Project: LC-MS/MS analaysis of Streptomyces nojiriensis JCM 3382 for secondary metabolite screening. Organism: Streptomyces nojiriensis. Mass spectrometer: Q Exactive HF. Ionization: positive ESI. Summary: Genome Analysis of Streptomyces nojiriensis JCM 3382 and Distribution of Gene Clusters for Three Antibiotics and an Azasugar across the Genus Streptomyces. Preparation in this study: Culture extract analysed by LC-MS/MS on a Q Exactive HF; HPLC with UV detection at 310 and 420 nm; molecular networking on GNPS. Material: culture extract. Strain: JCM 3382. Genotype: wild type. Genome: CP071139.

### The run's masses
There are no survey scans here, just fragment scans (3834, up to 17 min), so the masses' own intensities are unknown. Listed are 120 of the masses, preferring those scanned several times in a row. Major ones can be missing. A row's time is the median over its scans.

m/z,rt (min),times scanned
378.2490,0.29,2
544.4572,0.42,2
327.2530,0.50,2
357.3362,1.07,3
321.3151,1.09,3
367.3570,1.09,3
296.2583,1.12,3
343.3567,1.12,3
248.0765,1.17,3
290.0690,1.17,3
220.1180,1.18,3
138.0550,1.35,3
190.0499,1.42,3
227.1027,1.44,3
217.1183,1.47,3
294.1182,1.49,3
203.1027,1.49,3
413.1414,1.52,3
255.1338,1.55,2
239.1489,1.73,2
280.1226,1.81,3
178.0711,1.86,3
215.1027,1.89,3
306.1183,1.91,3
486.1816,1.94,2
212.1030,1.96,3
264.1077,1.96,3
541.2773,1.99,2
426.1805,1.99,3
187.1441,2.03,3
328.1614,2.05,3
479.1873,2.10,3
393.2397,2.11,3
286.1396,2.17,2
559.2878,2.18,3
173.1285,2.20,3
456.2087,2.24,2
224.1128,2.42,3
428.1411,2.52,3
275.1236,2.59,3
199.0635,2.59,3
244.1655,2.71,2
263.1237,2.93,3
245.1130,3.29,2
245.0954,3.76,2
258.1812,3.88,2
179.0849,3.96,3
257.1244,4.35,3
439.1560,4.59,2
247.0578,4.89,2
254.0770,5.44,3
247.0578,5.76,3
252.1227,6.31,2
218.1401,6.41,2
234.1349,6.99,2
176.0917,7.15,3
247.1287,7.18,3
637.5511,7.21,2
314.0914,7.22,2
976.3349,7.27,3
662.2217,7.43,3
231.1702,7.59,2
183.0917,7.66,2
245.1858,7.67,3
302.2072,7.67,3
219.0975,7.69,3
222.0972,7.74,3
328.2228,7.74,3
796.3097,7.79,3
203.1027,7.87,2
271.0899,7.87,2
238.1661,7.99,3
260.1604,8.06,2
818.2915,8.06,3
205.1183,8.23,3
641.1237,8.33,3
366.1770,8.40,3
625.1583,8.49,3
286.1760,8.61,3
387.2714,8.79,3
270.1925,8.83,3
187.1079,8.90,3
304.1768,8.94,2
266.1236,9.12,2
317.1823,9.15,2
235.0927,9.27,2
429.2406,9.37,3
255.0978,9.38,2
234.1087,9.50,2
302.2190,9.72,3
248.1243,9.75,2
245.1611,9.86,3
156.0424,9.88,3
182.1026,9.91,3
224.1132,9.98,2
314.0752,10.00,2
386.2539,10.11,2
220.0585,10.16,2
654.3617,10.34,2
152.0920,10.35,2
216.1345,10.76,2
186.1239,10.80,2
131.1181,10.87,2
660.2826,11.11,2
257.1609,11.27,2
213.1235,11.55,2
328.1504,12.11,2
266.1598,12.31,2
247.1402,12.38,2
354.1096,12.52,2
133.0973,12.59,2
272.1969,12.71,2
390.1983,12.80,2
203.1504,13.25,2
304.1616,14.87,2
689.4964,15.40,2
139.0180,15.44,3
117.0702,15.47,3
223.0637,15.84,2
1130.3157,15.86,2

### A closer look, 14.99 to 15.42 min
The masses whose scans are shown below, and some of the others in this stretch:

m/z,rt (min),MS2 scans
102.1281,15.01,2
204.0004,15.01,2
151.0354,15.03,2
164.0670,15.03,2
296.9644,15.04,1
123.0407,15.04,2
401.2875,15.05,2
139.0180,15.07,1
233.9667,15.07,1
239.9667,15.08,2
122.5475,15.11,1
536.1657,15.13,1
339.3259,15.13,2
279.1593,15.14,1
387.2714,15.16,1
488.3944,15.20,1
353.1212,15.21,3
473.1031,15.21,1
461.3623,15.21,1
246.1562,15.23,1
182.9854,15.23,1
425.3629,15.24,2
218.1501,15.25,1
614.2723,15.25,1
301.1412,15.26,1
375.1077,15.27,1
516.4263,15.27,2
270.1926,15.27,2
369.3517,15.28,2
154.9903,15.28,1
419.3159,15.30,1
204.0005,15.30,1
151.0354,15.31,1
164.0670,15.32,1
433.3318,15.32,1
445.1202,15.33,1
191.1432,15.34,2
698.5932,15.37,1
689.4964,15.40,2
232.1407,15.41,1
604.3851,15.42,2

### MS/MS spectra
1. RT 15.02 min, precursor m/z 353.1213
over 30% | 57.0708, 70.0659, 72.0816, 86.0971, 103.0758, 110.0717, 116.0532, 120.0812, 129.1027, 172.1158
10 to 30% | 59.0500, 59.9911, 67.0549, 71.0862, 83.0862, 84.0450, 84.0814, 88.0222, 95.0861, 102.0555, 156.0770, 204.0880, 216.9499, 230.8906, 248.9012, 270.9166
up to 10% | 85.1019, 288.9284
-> Small ions: 156.0770 C6H10N3O2+, 129.1027 C6H13N2O+, 120.0812 C8H10N+, 110.0717 C5H8N3+, 103.0758 C5H11O2+, 102.0555 C4H8NO2+, 95.0861 C7H11+, 86.0971 C5H12N+, 84.0814 C5H10N+, 84.0450 C4H6NO+, 83.0862 C6H11+. Possible markers: 120.0812 (phenylalanine immonium), 110.0717 (histidine immonium), 86.0971 (leucine or isoleucine immonium). No confident formula. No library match.

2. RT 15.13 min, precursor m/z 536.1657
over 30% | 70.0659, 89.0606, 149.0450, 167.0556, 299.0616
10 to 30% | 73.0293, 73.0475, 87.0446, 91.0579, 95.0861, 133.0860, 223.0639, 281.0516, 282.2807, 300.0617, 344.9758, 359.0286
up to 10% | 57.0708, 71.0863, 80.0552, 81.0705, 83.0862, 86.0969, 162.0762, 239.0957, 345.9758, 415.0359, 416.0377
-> Small ions: 149.0450 C5H9O5+, 133.0860 C6H13O3+, 95.0861 C7H11+, 87.0446 C4H7O2+, 86.0969 C5H12N+, 83.0862 C6H11+, 81.0705 C6H9+. No confident formula. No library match.

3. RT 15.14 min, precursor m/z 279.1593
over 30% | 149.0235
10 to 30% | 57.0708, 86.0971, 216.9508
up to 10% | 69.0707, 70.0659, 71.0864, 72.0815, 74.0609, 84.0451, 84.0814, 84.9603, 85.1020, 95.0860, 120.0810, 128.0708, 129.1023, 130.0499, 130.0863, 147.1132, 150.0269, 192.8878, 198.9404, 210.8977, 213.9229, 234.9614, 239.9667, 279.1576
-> Small ions: 149.0235 C8H5O3+, 129.1023 C6H13N2O+, 86.0971 C5H12N+, 84.0814 C5H10N+. Possible markers: 149.0235 (phthalate). No confident formula. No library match.

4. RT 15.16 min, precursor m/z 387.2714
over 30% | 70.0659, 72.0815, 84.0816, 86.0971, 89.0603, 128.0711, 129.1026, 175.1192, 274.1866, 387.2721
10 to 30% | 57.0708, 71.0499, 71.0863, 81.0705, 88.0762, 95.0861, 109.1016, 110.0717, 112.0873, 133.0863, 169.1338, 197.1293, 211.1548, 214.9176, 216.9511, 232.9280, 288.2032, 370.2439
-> C17H35N6O4+; most likely C17H34N6O4 as [M+H]+. No structure assigned.
Annotated peaks: 387.2721 C17H35N6O4+ precursor; 288.2032 C12H26N5O3+ (C5H9NO lost); 197.1293 C10H17N2O2+; 175.1192 C6H15N4O2+; 169.1338 C9H17N2O+; 129.1026 C6H13N2O+; 128.0711 C6H10NO2+; 112.0873 C5H10N3+; 110.0717 C5H8N3+; 109.1016 C8H13+; 95.0861 C7H11+; 88.0762 C4H10NO+; 86.0971 C5H12N+; 84.0816 C5H10N+; 81.0705 C6H9+; 72.0815 C4H10N+; 71.0863 C5H11+; 71.0499 C4H7O+; 70.0659 C4H8N+; 57.0708 C4H9+
Possible structures for C17H34N6O4 [M+H]+ (probability): Val-Arg-Ile, CCC(C)C(NC(=O)C(CCCN=C(N)N)NC(=O)C(N)C(C)C)C(=O)O: 21%; Arg-Val-Ile, CCC(C)C(NC(=O)C(NC(=O)C(N)CCCN=C(N)N)C(C)C)C(=O)O: 9%; isoleucylvalylarginine, CCC(C)C(N)C(=O)NC(C(=O)NC(CCCN=C(N)N)C(=O)O)C(C)C: 8%; Ile-Arg-Val, CCC(C)C(N)C(=O)NC(CCCN=C(N)N)C(=O)NC(C(=O)O)C(C)C: 7%; VIR, CCC(C)C(NC(=O)C(N)C(C)C)C(=O)NC(CCCN=C(N)N)C(=O)O: 4%; other: 51%

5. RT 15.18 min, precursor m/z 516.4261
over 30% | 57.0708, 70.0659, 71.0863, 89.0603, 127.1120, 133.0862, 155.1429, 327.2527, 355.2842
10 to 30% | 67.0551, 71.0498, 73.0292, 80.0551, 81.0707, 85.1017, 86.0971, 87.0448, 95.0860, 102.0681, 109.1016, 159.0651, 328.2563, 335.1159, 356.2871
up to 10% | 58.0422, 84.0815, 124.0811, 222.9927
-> Ion formula probably C29H58NO6+. This scan alone may not settle the call.
Annotated peaks: 159.0651 C7H11O4+; 155.1429 C10H19O+; 127.1120 C8H15O+; 109.1016 C8H13+; 95.0860 C7H11+; 87.0448 C4H7O2+; 85.1017 C6H13+; 81.0707 C6H9+; 73.0292 C3H5O2+; 71.0863 C5H11+; 71.0498 C4H7O+; 67.0551 C5H7+; 57.0708 C4H9+

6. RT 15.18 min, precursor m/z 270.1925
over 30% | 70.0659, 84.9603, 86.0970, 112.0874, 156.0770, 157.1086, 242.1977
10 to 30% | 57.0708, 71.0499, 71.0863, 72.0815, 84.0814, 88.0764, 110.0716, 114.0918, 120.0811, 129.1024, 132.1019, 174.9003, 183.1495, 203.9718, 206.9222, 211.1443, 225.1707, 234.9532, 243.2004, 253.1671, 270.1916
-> Mass differences fit NH3 to 253.1671, CO to 242.1977, CH3NO to 225.1707. Small ions: 157.1086 C6H13N4O+, 156.0770 C6H10N3O2+, 129.1024 C6H13N2O+, 120.0811 C8H10N+, 112.0874 C5H10N3+, 110.0716 C5H8N3+. Possible markers: 110.0716 (histidine immonium). No confident formula. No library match.

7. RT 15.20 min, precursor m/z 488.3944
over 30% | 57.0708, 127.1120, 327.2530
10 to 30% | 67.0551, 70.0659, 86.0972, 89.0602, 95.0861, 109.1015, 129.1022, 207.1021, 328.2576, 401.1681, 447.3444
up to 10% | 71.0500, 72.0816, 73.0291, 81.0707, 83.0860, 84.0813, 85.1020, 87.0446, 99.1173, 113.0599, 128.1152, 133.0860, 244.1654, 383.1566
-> Composition C27H54NO6+; not identified further.
Annotated peaks: 327.2530 C19H35O4+; 207.1021 C12H15O3+; 127.1120 C8H15O+; 113.0599 C6H9O2+; 109.1015 C8H13+; 99.1173 C7H15+; 95.0861 C7H11+; 87.0446 C4H7O2+; 85.1020 C6H13+; 83.0860 C6H11+; 81.0707 C6H9+; 73.0291 C3H5O2+; 71.0500 C4H7O+; 67.0551 C5H7+; 57.0708 C4H9+

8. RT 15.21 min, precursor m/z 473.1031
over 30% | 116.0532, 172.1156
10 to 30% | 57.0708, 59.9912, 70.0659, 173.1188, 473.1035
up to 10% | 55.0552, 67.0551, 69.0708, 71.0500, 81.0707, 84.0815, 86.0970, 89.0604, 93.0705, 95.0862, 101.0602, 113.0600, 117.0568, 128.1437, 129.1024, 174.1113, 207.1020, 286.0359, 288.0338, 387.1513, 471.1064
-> Small ions: 129.1024 C6H13N2O+, 128.1437 C8H18N+, 113.0600 C6H9O2+, 101.0602 C5H9O2+, 95.0862 C7H11+, 89.0604 C4H9O2+, 86.0970 C5H12N+. No confident formula. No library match.

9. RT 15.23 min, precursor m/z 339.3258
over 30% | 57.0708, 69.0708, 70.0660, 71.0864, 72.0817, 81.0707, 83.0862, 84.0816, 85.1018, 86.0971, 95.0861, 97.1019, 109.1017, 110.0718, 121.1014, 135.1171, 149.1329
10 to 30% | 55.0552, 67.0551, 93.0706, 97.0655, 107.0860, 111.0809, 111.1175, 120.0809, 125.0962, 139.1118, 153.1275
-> Small ions: 153.1275 C10H17O+, 139.1118 C9H15O+, 135.1171 C10H15+, 125.0962 C8H13O+, 121.1014 C9H13+, 120.0809 C8H10N+, 111.1175 C8H15+, 111.0809 C7H11O+, 110.0718 C5H8N3+, 109.1017 C8H13+, 107.0860 C8H11+, 97.1019 C7H13+, 97.0655 C6H9O+, 95.0861 C7H11+, 93.0706 C7H9+, 86.0971 C5H12N+, 85.1018 C6H13+, 83.0862 C6H11+. Possible markers: 120.0809 (phenylalanine immonium), 110.0718 (histidine immonium), 86.0971 (leucine or isoleucine immonium). No confident formula. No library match.

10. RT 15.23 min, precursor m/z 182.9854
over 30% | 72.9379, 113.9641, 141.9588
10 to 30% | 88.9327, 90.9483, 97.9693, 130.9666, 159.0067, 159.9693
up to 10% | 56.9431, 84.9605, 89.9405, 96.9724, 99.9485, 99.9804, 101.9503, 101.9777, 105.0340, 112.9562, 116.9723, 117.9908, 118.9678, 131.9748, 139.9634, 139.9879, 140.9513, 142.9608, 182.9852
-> Reads as inorganic or metal-containing ion.

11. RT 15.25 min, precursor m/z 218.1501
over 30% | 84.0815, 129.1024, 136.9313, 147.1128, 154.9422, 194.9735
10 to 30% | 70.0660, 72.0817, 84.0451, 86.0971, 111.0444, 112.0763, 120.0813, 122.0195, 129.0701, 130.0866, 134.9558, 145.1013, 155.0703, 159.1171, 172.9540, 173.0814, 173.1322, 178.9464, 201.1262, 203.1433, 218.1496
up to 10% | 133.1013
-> Composition C9H20N3O3+; not identified further.

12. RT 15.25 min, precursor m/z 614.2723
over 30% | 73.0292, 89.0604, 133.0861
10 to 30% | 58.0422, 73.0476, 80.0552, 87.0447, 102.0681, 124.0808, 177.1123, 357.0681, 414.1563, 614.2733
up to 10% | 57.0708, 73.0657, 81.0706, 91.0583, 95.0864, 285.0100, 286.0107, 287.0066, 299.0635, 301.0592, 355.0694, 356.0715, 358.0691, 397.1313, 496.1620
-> Small ions: 133.0861 C6H13O3+, 89.0604 C4H9O2+, 87.0447 C4H7O2+, 81.0706 C6H9+. Possible markers: 133.0861 (polyethylene glycol unit), 89.0604 (polyethylene glycol unit). No confident formula. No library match.

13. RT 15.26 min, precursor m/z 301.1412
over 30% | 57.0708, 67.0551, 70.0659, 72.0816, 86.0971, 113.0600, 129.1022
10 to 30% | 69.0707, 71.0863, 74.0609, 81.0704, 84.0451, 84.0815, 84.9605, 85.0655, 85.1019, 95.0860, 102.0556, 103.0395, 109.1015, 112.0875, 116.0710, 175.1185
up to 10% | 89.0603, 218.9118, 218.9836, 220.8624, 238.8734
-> Small ions: 129.1022 C6H13N2O+, 116.0710 C5H10NO2+, 113.0600 C6H9O2+, 112.0875 C5H10N3+, 109.1015 C8H13+, 103.0395 C4H7O3+, 102.0556 C4H8NO2+, 95.0860 C7H11+, 89.0603 C4H9O2+, 86.0971 C5H12N+, 85.0655 C5H9O+, 84.0815 C5H10N+, 84.0451 C4H6NO+, 81.0704 C6H9+. Possible markers: 86.0971 (leucine or isoleucine immonium), 84.0815 (lysine or pipecolate immonium). No confident formula. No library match.

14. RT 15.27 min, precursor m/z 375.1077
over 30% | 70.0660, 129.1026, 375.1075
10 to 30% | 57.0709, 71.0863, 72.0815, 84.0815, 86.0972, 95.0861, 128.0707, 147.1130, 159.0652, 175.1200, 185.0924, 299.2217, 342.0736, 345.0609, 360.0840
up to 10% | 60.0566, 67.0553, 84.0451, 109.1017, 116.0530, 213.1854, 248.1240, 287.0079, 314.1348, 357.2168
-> Small ions: 147.1130 C6H15N2O2+, 129.1026 C6H13N2O+, 128.0707 C6H10NO2+, 109.1017 C8H13+, 95.0861 C7H11+, 84.0815 C5H10N+, 84.0451 C4H6NO+. Possible markers: 84.0815 (lysine or pipecolate immonium). No confident formula. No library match.

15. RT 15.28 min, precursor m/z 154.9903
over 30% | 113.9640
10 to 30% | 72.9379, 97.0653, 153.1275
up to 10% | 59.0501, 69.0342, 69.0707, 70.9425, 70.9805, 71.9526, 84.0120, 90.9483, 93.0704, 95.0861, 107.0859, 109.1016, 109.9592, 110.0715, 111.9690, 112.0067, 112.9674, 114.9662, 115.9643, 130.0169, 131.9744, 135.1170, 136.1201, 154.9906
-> Probably not a sample metabolite as such: iron adduct ion, FeC4H7N2O+.

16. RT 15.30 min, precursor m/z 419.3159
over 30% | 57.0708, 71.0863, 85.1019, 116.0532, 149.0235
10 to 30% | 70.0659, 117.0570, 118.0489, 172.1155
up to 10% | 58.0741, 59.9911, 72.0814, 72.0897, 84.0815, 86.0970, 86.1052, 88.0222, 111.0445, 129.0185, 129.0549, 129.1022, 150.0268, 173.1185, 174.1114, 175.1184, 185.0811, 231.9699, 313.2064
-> Small ions: 129.0185 C5H5O4+, 85.1019 C6H13+. No confident formula. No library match.

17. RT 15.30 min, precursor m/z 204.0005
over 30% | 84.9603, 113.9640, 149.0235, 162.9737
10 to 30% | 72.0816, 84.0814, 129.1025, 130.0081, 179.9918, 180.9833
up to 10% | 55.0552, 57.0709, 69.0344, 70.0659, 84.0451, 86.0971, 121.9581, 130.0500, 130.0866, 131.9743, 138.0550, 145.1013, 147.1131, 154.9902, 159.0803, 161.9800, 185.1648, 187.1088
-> No confident formula. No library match.

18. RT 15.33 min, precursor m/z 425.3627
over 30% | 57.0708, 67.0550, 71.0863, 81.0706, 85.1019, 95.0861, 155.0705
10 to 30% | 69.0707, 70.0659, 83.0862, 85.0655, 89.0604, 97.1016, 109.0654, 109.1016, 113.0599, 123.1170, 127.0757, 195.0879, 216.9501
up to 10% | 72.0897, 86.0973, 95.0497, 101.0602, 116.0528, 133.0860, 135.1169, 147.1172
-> Small ions: 155.0705 C8H11O3+, 147.1172 C11H15+, 135.1169 C10H15+, 133.0860 C6H13O3+, 127.0757 C7H11O2+, 123.1170 C9H15+, 113.0599 C6H9O2+, 109.1016 C8H13+, 109.0654 C7H9O+, 101.0602 C5H9O2+, 97.1016 C7H13+, 95.0861 C7H11+, 95.0497 C6H7O+, 89.0604 C4H9O2+, 85.1019 C6H13+, 85.0655 C5H9O+, 83.0862 C6H11+. No confident formula. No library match.

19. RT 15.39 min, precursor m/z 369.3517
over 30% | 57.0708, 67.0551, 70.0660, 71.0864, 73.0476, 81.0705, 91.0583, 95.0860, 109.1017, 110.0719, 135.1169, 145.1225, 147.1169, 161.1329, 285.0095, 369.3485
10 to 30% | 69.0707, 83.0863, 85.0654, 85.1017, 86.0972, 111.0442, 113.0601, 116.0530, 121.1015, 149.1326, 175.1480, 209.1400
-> Small ions: 161.1329 C12H17+, 149.1326 C11H17+, 147.1169 C11H15+, 145.1225 C8H17O2+, 135.1169 C10H15+, 121.1015 C9H13+, 113.0601 C6H9O2+, 111.0442 C6H7O2+, 110.0719 C5H8N3+, 109.1017 C8H13+, 95.0860 C7H11+, 85.1017 C6H13+, 85.0654 C5H9O+, 81.0705 C6H9+. Possible markers: 110.0719 (histidine immonium). No confident formula. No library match.

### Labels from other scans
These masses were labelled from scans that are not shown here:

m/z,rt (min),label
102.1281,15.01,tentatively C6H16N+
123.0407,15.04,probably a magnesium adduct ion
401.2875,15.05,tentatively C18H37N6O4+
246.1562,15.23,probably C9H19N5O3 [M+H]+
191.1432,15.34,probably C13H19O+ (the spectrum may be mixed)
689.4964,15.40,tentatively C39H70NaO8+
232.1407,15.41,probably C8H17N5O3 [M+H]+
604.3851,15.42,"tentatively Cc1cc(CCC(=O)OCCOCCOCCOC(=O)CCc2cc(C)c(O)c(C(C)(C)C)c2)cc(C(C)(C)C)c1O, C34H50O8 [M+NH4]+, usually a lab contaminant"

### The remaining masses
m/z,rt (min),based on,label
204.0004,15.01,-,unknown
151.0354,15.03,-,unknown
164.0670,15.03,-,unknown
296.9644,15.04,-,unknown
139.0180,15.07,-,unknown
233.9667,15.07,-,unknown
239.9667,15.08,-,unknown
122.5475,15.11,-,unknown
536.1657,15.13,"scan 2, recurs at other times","unknown (perhaps background, or a peak's tail)"
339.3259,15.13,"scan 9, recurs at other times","unknown (perhaps background, or a peak's tail)"
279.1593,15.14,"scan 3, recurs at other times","unknown (perhaps background, or a peak's tail)"
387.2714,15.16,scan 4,probably C17H34N6O4 [M+H]+
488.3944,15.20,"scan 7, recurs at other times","C27H54NO6+ (perhaps background, or a peak's tail)"
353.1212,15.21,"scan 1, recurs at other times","unknown (perhaps background, or a peak's tail)"
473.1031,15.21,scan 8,unknown
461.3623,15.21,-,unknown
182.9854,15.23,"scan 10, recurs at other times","probably an inorganic or metal-containing ion (perhaps background, or a peak's tail)"
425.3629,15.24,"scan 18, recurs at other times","unknown (perhaps background, or a peak's tail)"
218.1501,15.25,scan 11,probably C9H20N3O3+
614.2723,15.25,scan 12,unknown
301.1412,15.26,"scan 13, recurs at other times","unknown (perhaps background, or a peak's tail)"
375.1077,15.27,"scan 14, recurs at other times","unknown (perhaps background, or a peak's tail)"
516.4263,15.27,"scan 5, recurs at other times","tentatively C29H58NO6+ (perhaps background, or a peak's tail)"
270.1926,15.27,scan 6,unknown
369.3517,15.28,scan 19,unknown
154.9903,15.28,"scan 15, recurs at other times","probably an iron adduct ion (perhaps background, or a peak's tail)"
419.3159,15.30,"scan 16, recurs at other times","unknown (perhaps background, or a peak's tail)"
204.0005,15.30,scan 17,unknown
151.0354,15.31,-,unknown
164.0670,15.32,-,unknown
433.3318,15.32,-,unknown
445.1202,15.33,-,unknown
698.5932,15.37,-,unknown